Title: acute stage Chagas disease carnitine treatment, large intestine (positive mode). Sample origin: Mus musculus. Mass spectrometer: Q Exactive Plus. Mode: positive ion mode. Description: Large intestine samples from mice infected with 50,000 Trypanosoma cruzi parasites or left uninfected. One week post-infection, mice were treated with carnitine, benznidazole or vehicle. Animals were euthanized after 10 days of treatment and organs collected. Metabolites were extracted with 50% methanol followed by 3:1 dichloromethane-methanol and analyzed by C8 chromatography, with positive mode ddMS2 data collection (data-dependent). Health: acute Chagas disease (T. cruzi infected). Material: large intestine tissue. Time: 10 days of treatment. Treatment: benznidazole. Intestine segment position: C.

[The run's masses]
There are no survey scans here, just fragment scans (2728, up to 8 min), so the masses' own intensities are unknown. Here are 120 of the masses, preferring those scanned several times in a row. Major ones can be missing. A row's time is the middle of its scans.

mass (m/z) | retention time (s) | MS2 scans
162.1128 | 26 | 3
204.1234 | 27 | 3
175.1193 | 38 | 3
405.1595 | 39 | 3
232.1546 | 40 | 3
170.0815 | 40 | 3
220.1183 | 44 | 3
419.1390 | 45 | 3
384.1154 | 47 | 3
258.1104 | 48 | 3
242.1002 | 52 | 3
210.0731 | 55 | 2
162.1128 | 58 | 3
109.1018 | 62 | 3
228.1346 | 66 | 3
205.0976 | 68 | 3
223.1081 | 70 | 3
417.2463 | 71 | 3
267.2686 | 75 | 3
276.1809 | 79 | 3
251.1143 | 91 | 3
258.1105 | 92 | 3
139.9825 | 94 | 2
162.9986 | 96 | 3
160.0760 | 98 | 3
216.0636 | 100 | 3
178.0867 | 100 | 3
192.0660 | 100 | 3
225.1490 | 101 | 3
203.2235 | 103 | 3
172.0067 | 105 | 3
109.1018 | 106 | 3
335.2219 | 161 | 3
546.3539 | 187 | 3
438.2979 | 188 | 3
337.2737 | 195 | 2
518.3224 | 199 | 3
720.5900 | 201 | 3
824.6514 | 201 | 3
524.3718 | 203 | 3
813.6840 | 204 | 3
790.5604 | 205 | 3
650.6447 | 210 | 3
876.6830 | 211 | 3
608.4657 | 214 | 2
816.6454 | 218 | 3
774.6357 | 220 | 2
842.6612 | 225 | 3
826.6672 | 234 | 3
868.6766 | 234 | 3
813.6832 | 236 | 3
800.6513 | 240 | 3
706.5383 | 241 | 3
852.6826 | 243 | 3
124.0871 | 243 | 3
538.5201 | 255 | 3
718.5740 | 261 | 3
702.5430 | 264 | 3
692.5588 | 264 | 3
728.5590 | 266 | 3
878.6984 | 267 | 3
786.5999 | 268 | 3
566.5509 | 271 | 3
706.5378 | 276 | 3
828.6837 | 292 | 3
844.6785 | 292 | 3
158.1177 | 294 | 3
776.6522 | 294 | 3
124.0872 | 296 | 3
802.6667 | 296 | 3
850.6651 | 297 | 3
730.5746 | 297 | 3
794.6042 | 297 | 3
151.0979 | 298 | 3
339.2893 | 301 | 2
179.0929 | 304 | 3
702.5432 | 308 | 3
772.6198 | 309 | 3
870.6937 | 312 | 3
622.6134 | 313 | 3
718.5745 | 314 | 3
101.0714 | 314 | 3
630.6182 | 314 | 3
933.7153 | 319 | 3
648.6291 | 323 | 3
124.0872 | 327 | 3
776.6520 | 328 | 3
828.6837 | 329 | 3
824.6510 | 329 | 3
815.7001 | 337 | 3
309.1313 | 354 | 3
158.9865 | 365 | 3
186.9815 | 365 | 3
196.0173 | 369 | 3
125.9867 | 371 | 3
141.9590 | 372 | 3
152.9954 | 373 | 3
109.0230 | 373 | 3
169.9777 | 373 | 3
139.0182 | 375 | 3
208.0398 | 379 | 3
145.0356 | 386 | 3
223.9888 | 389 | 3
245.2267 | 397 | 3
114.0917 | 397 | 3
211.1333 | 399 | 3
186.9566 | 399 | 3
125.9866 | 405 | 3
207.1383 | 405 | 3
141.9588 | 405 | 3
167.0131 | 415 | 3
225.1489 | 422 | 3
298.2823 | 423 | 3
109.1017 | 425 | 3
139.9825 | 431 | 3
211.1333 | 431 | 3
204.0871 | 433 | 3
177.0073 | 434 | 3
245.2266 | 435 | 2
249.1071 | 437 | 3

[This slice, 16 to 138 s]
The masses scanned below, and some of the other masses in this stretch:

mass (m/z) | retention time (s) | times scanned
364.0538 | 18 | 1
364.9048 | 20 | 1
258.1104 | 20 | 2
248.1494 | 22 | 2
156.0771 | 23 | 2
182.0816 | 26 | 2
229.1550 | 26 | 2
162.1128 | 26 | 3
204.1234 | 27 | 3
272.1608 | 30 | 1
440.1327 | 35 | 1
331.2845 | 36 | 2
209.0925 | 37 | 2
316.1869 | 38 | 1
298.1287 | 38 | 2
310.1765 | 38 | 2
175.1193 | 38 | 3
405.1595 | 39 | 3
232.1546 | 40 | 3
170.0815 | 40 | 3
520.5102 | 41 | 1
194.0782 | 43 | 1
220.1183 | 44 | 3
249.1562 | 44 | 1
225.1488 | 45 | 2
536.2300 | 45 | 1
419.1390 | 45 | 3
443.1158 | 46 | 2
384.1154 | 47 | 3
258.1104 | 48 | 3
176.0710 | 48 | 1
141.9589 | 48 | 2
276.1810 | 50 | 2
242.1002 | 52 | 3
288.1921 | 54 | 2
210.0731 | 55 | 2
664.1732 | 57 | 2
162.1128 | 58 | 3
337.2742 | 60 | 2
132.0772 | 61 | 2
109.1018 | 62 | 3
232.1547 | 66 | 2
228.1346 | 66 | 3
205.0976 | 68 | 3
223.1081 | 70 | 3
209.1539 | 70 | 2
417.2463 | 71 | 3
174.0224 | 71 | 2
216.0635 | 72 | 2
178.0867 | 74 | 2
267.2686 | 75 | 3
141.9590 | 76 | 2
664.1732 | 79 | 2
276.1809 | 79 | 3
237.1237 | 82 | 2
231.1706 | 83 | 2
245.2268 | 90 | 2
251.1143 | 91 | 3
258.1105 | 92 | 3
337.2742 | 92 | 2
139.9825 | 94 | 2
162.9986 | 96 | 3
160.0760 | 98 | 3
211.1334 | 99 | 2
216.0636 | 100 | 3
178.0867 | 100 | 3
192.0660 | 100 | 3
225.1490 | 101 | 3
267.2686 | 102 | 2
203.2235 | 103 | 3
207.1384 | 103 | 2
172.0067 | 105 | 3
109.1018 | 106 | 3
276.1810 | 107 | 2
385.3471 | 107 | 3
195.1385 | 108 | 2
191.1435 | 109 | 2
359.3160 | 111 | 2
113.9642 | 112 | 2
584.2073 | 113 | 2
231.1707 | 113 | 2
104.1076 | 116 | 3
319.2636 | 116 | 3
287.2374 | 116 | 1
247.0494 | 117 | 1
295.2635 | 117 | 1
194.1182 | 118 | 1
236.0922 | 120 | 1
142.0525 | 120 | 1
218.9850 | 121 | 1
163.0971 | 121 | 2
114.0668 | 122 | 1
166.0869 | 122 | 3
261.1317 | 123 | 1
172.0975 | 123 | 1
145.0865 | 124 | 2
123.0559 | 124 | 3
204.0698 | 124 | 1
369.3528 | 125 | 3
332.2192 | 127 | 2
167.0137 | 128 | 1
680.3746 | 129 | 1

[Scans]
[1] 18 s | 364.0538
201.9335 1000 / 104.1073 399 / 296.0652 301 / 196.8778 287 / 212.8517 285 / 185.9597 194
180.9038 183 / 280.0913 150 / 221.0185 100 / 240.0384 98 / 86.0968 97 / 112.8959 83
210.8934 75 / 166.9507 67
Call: Tentative composition C9H21KNNaO8P+. This ion alone may not settle the call. Much of the strong signal is not assigned to this ion.

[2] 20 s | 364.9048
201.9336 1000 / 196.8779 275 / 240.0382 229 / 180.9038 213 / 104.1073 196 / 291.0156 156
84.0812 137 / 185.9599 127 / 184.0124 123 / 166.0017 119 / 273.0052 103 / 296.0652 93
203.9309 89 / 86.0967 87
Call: Low-mass fragments fit 104.1073 C5H14NO+, 86.0967 C5H12N+, 84.0812 C5H10N+. No confident formula. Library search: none.

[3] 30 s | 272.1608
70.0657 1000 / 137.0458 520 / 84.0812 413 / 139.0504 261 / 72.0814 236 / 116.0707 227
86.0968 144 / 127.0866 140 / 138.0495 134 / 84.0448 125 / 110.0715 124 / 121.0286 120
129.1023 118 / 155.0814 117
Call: Tentative composition C12H22N3O4+. Class: Carboxylic acids and derivatives.
Annotated peaks:
  70.0657 C4H8N+
  72.0814 C4H10N+
  84.0448 C4H6NO+
  84.0812 C5H10N+
  86.0968 C5H12N+
  110.0715 C5H8N3+
  116.0707 C5H10NO2+
  121.0286 C7H5O2+
  127.0866 C6H11N2O+
  129.1023 C6H13N2O+
  139.0504 C6H7N2O2+
  155.0814 C7H11N2O2+

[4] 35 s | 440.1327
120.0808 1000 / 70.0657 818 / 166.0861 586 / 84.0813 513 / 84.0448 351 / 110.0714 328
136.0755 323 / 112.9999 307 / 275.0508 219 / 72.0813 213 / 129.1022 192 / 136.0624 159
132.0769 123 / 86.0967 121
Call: Low-mass fragments fit 120.0808 C8H10N+, 110.0714 C5H8N3+, 86.0967 C5H12N+, 84.0813 C5H10N+, 84.0448 C4H6NO+, 72.0813 C4H10N+, 70.0657 C4H8N+. No confident formula. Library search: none.

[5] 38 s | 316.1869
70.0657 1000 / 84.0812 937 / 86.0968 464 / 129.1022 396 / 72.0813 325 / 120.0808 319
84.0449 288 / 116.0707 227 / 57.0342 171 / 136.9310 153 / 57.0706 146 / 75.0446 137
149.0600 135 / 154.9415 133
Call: Low-mass fragments fit 120.0808 C8H10N+, 116.0707 C5H10NO2+, 86.0968 C5H12N+, 84.0812 C5H10N+, 84.0449 C4H6NO+, 75.0446 C3H7O2+, 72.0813 C4H10N+, 70.0657 C4H8N+, 57.0706 C4H9+, 57.0342 C3H5O+. Formula candidates: C14H26N3O5+, score 0.35. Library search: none.

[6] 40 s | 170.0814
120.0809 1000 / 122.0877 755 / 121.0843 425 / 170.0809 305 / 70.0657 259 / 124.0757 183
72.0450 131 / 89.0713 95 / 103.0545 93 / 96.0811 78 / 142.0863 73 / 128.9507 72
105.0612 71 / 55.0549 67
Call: Tentative composition C8H12NO3+. This scan alone may not settle the call.

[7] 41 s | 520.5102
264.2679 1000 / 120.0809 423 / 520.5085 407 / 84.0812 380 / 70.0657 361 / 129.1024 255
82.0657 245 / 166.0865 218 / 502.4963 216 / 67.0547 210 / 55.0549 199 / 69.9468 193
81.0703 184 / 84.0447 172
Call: Likely formula C34H67NO3 ([M+H-H2O]+, ion C34H66NO2+).
Annotated peaks:
  55.0549 C4H7+
  67.0547 C5H7+
  70.0657 C4H8N+
  81.0703 C6H9+
  82.0657 C5H8N+
  84.0447 C4H6NO+
  84.0812 C5H10N+
  120.0809 C8H10N+
  264.2679 C18H34N+
  520.5085 C34H66NO2+ precursor

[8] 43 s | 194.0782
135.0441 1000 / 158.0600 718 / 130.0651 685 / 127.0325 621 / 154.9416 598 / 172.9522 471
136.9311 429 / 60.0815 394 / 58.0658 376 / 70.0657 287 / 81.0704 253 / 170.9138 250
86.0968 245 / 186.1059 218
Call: Ion formula C8H13NNaO3+; adduct and structure open. This ion alone may not settle the call.

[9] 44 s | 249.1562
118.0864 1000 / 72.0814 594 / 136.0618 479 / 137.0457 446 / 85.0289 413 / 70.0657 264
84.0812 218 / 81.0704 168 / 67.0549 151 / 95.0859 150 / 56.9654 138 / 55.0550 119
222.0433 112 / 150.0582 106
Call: Tentative composition C12H22N2NaO2+. The call may need more than this one scan.
Annotated peaks:
  55.0550 C4H7+
  67.0549 C5H7+
  70.0657 C4H8N+
  72.0814 C4H10N+
  81.0704 C6H9+
  84.0812 C5H10N+
  85.0289 C4H5O2+
  95.0859 C7H11+
  118.0864 C5H12NO2+

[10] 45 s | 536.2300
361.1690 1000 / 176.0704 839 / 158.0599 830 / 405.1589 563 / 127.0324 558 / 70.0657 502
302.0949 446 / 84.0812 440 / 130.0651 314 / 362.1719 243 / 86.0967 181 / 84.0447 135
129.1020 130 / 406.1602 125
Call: Low-mass fragments fit 130.0651 C9H8N+, 86.0967 C5H12N+, 84.0812 C5H10N+, 84.0447 C4H6NO+, 70.0657 C4H8N+. No confident formula. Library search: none.

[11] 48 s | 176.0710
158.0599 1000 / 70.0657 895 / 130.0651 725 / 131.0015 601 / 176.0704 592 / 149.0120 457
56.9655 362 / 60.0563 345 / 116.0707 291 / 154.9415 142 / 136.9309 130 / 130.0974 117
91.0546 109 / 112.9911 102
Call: Ion formula C10H10NO2+; adduct and structure open.

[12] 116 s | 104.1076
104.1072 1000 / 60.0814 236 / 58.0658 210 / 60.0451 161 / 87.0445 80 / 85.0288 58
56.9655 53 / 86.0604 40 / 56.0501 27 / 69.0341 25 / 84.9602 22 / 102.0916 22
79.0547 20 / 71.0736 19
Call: Tentative composition C5H14NO+.
Annotated peaks:
  56.0501 C3H6N+
  58.0658 C3H8N+ loss of C2H6O
  60.0451 C2H6NO+ loss of C3H8
  60.0814 C3H10N+ loss of C2H4O
  104.1072 C5H14NO+ precursor

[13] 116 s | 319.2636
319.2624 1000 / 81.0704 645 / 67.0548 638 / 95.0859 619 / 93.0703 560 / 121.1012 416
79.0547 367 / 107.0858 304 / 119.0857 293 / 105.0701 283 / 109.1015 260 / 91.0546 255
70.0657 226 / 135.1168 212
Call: Low-mass fragments fit 135.1168 C10H15+, 121.1012 C9H13+, 119.0857 C9H11+, 109.1015 C8H13+, 107.0858 C8H11+, 105.0701 C8H9+, 95.0859 C7H11+, 93.0703 C7H9+, 91.0546 C7H7+, 81.0704 C6H9+, 79.0547 C6H7+, 70.0657 C4H8N+, 67.0548 C5H7+. No confident formula. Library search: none.

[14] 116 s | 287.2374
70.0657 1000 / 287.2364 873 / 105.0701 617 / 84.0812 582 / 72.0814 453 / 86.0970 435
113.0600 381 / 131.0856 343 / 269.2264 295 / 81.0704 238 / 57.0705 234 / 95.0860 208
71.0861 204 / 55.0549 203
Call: Mass differences fit H2O to 269.2264. Low-mass fragments fit 131.0856 C10H11+, 105.0701 C8H9+, 95.0860 C7H11+, 86.0970 C5H12N+, 84.0812 C5H10N+, 81.0704 C6H9+, 72.0814 C4H10N+, 71.0861 C5H11+, 70.0657 C4H8N+, 57.0705 C4H9+, 55.0549 C4H7+. No confident formula. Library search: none.

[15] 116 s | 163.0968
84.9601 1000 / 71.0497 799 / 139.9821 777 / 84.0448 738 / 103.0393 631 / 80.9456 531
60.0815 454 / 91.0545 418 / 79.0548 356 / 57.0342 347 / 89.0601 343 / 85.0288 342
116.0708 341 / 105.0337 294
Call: Likely formula C7H14O4 ([M+H]+, ion C7H15O4+).

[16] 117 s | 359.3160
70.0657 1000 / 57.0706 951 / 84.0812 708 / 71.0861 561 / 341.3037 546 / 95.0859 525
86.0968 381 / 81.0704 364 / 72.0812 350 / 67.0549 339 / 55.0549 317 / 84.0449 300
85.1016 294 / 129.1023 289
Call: Low-mass fragments fit 95.0859 C7H11+, 86.0968 C5H12N+, 85.1016 C6H13+, 84.0812 C5H10N+, 84.0449 C4H6NO+, 81.0704 C6H9+, 72.0812 C4H10N+, 71.0861 C5H11+, 70.0657 C4H8N+, 67.0549 C5H7+, 57.0706 C4H9+, 55.0549 C4H7+. No confident formula. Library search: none.

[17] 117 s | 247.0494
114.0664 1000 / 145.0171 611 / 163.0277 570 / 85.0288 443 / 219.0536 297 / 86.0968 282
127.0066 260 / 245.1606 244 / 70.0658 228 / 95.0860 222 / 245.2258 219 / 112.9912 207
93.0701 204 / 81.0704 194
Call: Likely calcium adduct ion: CaC8H15O6+.

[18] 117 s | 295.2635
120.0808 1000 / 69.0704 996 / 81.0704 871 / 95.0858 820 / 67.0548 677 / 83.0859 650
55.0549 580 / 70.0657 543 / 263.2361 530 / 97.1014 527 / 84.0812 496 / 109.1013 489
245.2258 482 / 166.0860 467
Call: Low-mass fragments fit 109.1013 C8H13+, 97.1014 C7H13+, 95.0858 C7H11+, 84.0812 C5H10N+, 83.0859 C6H11+, 81.0704 C6H9+, 70.0657 C4H8N+, 69.0704 C5H9+, 67.0548 C5H7+, 55.0549 C4H7+. No confident formula. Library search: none.

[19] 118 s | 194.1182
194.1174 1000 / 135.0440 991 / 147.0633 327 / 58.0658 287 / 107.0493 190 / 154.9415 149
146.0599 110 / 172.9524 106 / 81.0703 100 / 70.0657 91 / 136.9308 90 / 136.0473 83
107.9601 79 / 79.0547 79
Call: Likely formula C11H15NO2 ([M+H]+, ion C11H16NO2+).
Annotated peaks:
  58.0658 C3H8N+
  70.0657 C4H8N+
  79.0547 C6H7+
  81.0703 C6H9+
  107.0493 C7H7O+ loss of C4H9NO
  135.0440 C8H7O2+ loss of C3H9N
  146.0599 C9H8NO+
  194.1174 C11H16NO2+ precursor

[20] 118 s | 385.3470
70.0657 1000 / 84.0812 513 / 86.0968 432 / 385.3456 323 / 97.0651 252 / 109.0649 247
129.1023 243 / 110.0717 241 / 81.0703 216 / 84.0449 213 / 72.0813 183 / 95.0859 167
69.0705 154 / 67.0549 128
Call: Low-mass fragments fit 97.0651 C6H9O+, 95.0859 C7H11+, 86.0968 C5H12N+, 84.0812 C5H10N+, 84.0449 C4H6NO+, 81.0703 C6H9+, 72.0813 C4H10N+, 70.0657 C4H8N+, 69.0705 C5H9+, 67.0549 C5H7+. No confident formula. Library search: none.

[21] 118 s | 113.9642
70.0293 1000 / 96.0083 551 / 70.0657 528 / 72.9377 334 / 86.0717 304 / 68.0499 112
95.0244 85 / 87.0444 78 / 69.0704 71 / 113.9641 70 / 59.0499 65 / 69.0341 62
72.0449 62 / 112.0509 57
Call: No confident formula. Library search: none.

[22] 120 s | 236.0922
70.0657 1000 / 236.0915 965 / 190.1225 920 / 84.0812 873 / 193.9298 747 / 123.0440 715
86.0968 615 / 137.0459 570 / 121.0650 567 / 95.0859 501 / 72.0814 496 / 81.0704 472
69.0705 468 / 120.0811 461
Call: Low-mass fragments fit 120.0811 C8H10N+, 95.0859 C7H11+, 84.0812 C5H10N+, 81.0704 C6H9+, 72.0814 C4H10N+, 70.0657 C4H8N+, 69.0705 C5H9+. No confident formula. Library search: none.

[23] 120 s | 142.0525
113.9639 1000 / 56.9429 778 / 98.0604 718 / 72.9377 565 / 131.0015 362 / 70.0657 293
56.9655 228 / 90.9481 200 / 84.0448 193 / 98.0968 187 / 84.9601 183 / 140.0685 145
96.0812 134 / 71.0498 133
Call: Likely formula C6H7NO3 ([M+H]+, ion C6H8NO3+). Much of the strong signal is not assigned to this ion.

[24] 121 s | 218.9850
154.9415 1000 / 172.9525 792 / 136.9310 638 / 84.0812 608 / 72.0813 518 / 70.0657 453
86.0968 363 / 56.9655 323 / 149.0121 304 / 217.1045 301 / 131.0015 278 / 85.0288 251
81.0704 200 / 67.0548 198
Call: Reads as inorganic or metal-containing ion. This scan alone may not settle the call.

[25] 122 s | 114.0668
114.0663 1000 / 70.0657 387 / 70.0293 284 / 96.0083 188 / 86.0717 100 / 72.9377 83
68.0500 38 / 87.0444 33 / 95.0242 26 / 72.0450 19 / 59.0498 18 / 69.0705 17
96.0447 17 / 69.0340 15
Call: Tentative composition C4H8N3O+.

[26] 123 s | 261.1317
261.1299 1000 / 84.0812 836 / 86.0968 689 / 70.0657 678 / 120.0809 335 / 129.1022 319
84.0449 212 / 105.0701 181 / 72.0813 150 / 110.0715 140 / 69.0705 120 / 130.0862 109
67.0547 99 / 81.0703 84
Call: Low-mass fragments fit 120.0809 C8H10N+, 110.0715 C5H8N3+, 105.0701 C8H9+, 86.0968 C5H12N+, 84.0812 C5H10N+, 84.0449 C4H6NO+, 81.0703 C6H9+, 72.0813 C4H10N+, 70.0657 C4H8N+, 69.0705 C5H9+, 67.0547 C5H7+. No confident formula. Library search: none.

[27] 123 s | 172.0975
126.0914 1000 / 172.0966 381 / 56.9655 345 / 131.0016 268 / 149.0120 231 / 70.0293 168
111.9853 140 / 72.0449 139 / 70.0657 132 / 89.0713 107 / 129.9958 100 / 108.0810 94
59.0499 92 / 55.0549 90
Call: Likely formula C8H13NO3 ([M+H]+, ion C8H14NO3+).
Annotated peaks:
  55.0549 C4H7+
  59.0499 C3H7O+
  70.0293 C3H4NO+
  70.0657 C4H8N+
  72.0449 C3H6NO+
  108.0810 C7H10N+ loss of CH2O2 + H2O
  126.0914 C7H12NO+ loss of CH2O2
  172.0966 C8H14NO3+ precursor

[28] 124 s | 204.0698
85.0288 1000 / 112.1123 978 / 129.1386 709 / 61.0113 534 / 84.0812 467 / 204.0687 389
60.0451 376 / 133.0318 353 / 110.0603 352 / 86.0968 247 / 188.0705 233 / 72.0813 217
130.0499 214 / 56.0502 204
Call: Low-mass fragments fit 130.0499 C5H8NO3+, 112.1123 C7H14N+, 110.0603 C6H8NO+, 86.0968 C5H12N+, 85.0288 C4H5O2+, 84.0812 C5H10N+, 72.0813 C4H10N+, 60.0451 C2H6NO+, 56.0502 C3H6N+. No confident formula. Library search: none.

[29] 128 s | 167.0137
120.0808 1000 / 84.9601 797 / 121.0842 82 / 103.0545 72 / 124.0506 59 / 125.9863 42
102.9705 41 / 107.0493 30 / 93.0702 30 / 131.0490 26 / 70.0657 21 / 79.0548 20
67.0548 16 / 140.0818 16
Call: Likely calcium adduct ion: CaC5H7N2O2+. This scan alone may not settle the call.

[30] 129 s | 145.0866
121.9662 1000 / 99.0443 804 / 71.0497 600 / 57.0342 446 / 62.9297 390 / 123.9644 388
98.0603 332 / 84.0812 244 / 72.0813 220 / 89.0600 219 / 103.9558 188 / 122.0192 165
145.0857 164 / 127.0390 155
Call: Mass differences fit C2H6O to 99.0443. Low-mass fragments fit 99.0443 C5H7O2+, 98.0603 C5H8NO+, 89.0600 C4H9O2+, 84.0812 C5H10N+, 72.0813 C4H10N+, 71.0497 C4H7O+, 57.0342 C3H5O+. No confident formula. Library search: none.

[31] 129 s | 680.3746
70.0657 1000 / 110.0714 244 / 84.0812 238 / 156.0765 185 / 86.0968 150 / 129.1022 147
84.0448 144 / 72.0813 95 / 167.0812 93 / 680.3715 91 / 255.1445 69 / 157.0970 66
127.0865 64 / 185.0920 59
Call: Tentative composition C30H50N9O9+.
Annotated peaks:
  70.0657 C4H8N+
  72.0813 C4H10N+
  84.0448 C4H6NO+
  84.0812 C5H10N+
  86.0968 C5H12N+
  110.0714 C5H8N3+
  127.0865 C6H11N2O+
  129.1022 C6H13N2O+
  156.0765 C6H10N3O2+
  157.0970 C7H13N2O2+
  167.0812 C8H11N2O2+
  185.0920 C8H13N2O3+
  680.3715 C30H50N9O9+ precursor

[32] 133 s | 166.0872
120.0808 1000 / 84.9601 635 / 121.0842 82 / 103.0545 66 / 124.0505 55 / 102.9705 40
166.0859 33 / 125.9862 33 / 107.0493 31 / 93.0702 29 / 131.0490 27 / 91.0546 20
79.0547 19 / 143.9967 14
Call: Tentatively Phenylalanine, NC(Cc1ccccc1)C(=O)O (C9H11NO2, [M+H]+).
Structure candidates for C9H11NO2 [M+H]+, most likely first:
  Phenylalanine, NC(Cc1ccccc1)C(=O)O, p=0.56
  none of these, p=0.44
Annotated peaks:
  103.0545 C8H7+ loss of CH5NO2
  120.0808 C8H10N+ loss of CH2O2
  166.0859 C9H12NO2+ precursor

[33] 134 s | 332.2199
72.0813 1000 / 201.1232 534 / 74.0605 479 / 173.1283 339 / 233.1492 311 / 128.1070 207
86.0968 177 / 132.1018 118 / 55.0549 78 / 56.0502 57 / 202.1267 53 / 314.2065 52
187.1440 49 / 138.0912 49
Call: Likely formula C15H29N3O5 ([M+H]+, ion C15H30N3O5+).
Structure candidates for C15H29N3O5 [M+H]+, most likely first:
  Leu-Thr-Val, CC(C)CC(N)C(=O)NC(C(=O)NC(C(=O)O)C(C)C)C(C)O, p=0.07
  Val-Thr-Leu, CC(C)CC(NC(=O)C(NC(=O)C(N)C(C)C)C(C)O)C(=O)O, p=0.07
  none of these, p=0.86
Annotated peaks:
  55.0549 C4H7+
  56.0502 C3H6N+
  72.0813 C4H10N+
  74.0605 C3H8NO+
  86.0968 C5H12N+
  128.1070 C7H14NO+
  132.1018 C6H14NO2+
  138.0912 C8H12NO+
  173.1283 C8H17N2O2+
  187.1440 C9H19N2O2+
  201.1232 C9H17N2O3+
  233.1492 C10H21N2O4+ loss of C5H9NO

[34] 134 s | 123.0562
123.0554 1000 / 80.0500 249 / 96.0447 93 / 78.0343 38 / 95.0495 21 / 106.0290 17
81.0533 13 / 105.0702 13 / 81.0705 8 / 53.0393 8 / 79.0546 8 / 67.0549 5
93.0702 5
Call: [M+H]+ of C6H6N2O; a weak lead is Nicotinamide, NC(=O)c1cccnc1 or something close to it. Class: Pyridines and derivatives.
Structure candidates for C6H6N2O [M+H]+, most likely first:
  Nicotinamide, NC(=O)c1cccnc1, p=0.40
  none of these, p=0.60
Annotated peaks:
  78.0343 C5H4N+ loss of CH3NO
  80.0500 C5H6N+ loss of HNCO
  96.0447 C5H6NO+ loss of HCN
  106.0290 C6H4NO+ loss of NH3
  123.0554 C6H7N2O+ precursor

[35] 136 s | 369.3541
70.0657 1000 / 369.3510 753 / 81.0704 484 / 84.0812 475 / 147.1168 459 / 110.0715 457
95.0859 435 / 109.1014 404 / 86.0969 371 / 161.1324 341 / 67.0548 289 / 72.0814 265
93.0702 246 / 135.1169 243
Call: Low-mass fragments fit 161.1324 C12H17+, 147.1168 C11H15+, 135.1169 C10H15+, 110.0715 C5H8N3+, 109.1014 C8H13+, 95.0859 C7H11+, 93.0702 C7H9+, 86.0969 C5H12N+, 84.0812 C5H10N+, 81.0704 C6H9+, 72.0814 C4H10N+, 70.0657 C4H8N+, 67.0548 C5H7+. No confident formula. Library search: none.

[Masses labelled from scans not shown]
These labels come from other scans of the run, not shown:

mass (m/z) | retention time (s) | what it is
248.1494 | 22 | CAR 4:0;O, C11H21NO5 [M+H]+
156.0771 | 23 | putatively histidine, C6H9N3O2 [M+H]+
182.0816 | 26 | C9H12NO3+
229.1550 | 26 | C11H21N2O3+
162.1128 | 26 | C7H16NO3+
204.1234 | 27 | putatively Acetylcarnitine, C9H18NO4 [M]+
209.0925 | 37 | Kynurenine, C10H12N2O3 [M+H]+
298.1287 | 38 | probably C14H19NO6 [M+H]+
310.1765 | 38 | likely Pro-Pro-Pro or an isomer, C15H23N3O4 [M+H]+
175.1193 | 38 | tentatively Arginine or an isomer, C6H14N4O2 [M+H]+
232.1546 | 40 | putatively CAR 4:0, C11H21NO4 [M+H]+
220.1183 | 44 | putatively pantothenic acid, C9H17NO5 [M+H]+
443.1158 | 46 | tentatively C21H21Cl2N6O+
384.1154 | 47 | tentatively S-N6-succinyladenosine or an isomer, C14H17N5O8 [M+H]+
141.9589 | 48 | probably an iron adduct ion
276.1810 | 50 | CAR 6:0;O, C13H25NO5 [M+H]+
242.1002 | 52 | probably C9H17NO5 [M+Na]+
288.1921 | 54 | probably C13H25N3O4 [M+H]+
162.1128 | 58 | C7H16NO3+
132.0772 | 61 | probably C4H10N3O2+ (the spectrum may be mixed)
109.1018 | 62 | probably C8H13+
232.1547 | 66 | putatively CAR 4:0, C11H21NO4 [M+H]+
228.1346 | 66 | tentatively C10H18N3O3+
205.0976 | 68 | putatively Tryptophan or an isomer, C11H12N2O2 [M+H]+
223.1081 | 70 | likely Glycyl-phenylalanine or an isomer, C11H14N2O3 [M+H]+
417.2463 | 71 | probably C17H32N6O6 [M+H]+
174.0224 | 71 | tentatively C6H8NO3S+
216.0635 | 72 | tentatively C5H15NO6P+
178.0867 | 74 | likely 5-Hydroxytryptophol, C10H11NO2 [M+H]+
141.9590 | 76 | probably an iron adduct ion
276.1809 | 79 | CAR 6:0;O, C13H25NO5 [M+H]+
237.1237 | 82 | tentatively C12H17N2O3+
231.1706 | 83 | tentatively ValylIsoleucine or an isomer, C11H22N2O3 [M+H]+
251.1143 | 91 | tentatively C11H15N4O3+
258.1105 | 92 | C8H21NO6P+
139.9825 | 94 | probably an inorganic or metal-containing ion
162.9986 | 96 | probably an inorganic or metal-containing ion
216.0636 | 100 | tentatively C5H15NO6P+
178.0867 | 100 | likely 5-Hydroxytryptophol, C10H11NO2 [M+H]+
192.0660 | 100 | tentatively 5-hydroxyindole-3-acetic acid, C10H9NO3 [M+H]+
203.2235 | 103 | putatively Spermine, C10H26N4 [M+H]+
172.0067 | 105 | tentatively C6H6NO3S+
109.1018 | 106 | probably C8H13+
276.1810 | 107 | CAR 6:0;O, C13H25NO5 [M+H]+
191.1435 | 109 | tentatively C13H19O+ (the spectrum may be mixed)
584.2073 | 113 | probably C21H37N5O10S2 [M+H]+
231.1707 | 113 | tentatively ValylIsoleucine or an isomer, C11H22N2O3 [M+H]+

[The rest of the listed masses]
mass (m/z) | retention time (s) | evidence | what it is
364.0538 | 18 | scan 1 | tentatively C9H21KNNaO8P+ (the spectrum may be mixed)
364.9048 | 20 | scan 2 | unassigned
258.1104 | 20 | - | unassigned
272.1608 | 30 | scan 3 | tentatively C12H22N3O4+
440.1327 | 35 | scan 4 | unassigned
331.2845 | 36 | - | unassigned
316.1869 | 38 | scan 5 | unassigned
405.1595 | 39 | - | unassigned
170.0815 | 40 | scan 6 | tentatively C8H12NO3+
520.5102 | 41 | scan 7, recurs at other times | probably C34H67NO3 [M+H-H2O]+ (perhaps background, or a peak's tail)
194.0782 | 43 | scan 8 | probably C8H13NNaO3+
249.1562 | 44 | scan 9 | tentatively C12H22N2NaO2+
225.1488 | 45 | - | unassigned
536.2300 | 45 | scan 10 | unassigned
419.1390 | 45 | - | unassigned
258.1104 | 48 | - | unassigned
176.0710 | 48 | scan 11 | probably C10H10NO2+
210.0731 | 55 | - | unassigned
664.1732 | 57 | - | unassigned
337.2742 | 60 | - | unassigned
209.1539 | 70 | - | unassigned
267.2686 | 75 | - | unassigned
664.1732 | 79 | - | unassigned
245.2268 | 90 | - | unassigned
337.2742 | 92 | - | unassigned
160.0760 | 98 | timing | probably [M+H-H2O]+ of the molecule that gives 178.0867 (likely 5-Hydroxytryptophol)
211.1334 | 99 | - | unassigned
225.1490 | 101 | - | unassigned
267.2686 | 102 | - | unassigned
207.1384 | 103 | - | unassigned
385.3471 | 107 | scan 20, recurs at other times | unassigned (perhaps background, or a peak's tail)
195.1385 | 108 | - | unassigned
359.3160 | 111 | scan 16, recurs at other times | unassigned (perhaps background, or a peak's tail)
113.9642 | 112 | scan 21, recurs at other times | unassigned (perhaps background, or a peak's tail)
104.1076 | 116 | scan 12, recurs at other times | tentatively C5H14NO+ (perhaps background, or a peak's tail)
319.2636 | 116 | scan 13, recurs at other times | unassigned (perhaps background, or a peak's tail)
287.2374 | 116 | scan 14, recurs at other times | unassigned (perhaps background, or a peak's tail)
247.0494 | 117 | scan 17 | probably a calcium adduct ion
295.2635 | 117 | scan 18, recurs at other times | unassigned (perhaps background, or a peak's tail)
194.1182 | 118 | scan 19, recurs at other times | probably C11H15NO2 [M+H]+ (perhaps background, or a peak's tail)
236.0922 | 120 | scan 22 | unassigned
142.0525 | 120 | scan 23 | probably C6H7NO3 [M+H]+ (the spectrum may be mixed)
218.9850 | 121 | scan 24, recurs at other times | probably an inorganic or metal-containing ion (perhaps background, or a peak's tail)
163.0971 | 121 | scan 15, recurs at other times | probably C7H14O4 [M+H]+ (perhaps background, or a peak's tail)
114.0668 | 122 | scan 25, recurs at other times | tentatively C4H8N3O+ (perhaps background, or a peak's tail)
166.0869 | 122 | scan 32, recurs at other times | tentatively Phenylalanine, C9H11NO2 [M+H]+ (perhaps background, or a peak's tail)
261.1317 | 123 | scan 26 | unassigned
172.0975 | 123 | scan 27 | probably C8H13NO3 [M+H]+
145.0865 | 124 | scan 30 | unassigned
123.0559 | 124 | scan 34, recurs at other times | tentatively Nicotinamide or an isomer, C6H6N2O [M+H]+ (perhaps background, or a peak's tail)
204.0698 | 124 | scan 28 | unassigned
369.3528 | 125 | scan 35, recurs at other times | unassigned (perhaps background, or a peak's tail)
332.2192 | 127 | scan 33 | probably C15H29N3O5 [M+H]+
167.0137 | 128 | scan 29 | probably a calcium adduct ion
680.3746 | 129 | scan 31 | tentatively C30H50N9O9+

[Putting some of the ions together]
- At 100 s, 2 masses probably come from one molecule, likely 5-Hydroxytryptophol (C10H11NO2): 178.0867 [M+H]+ and 160.0760 [M+H-H2O]+.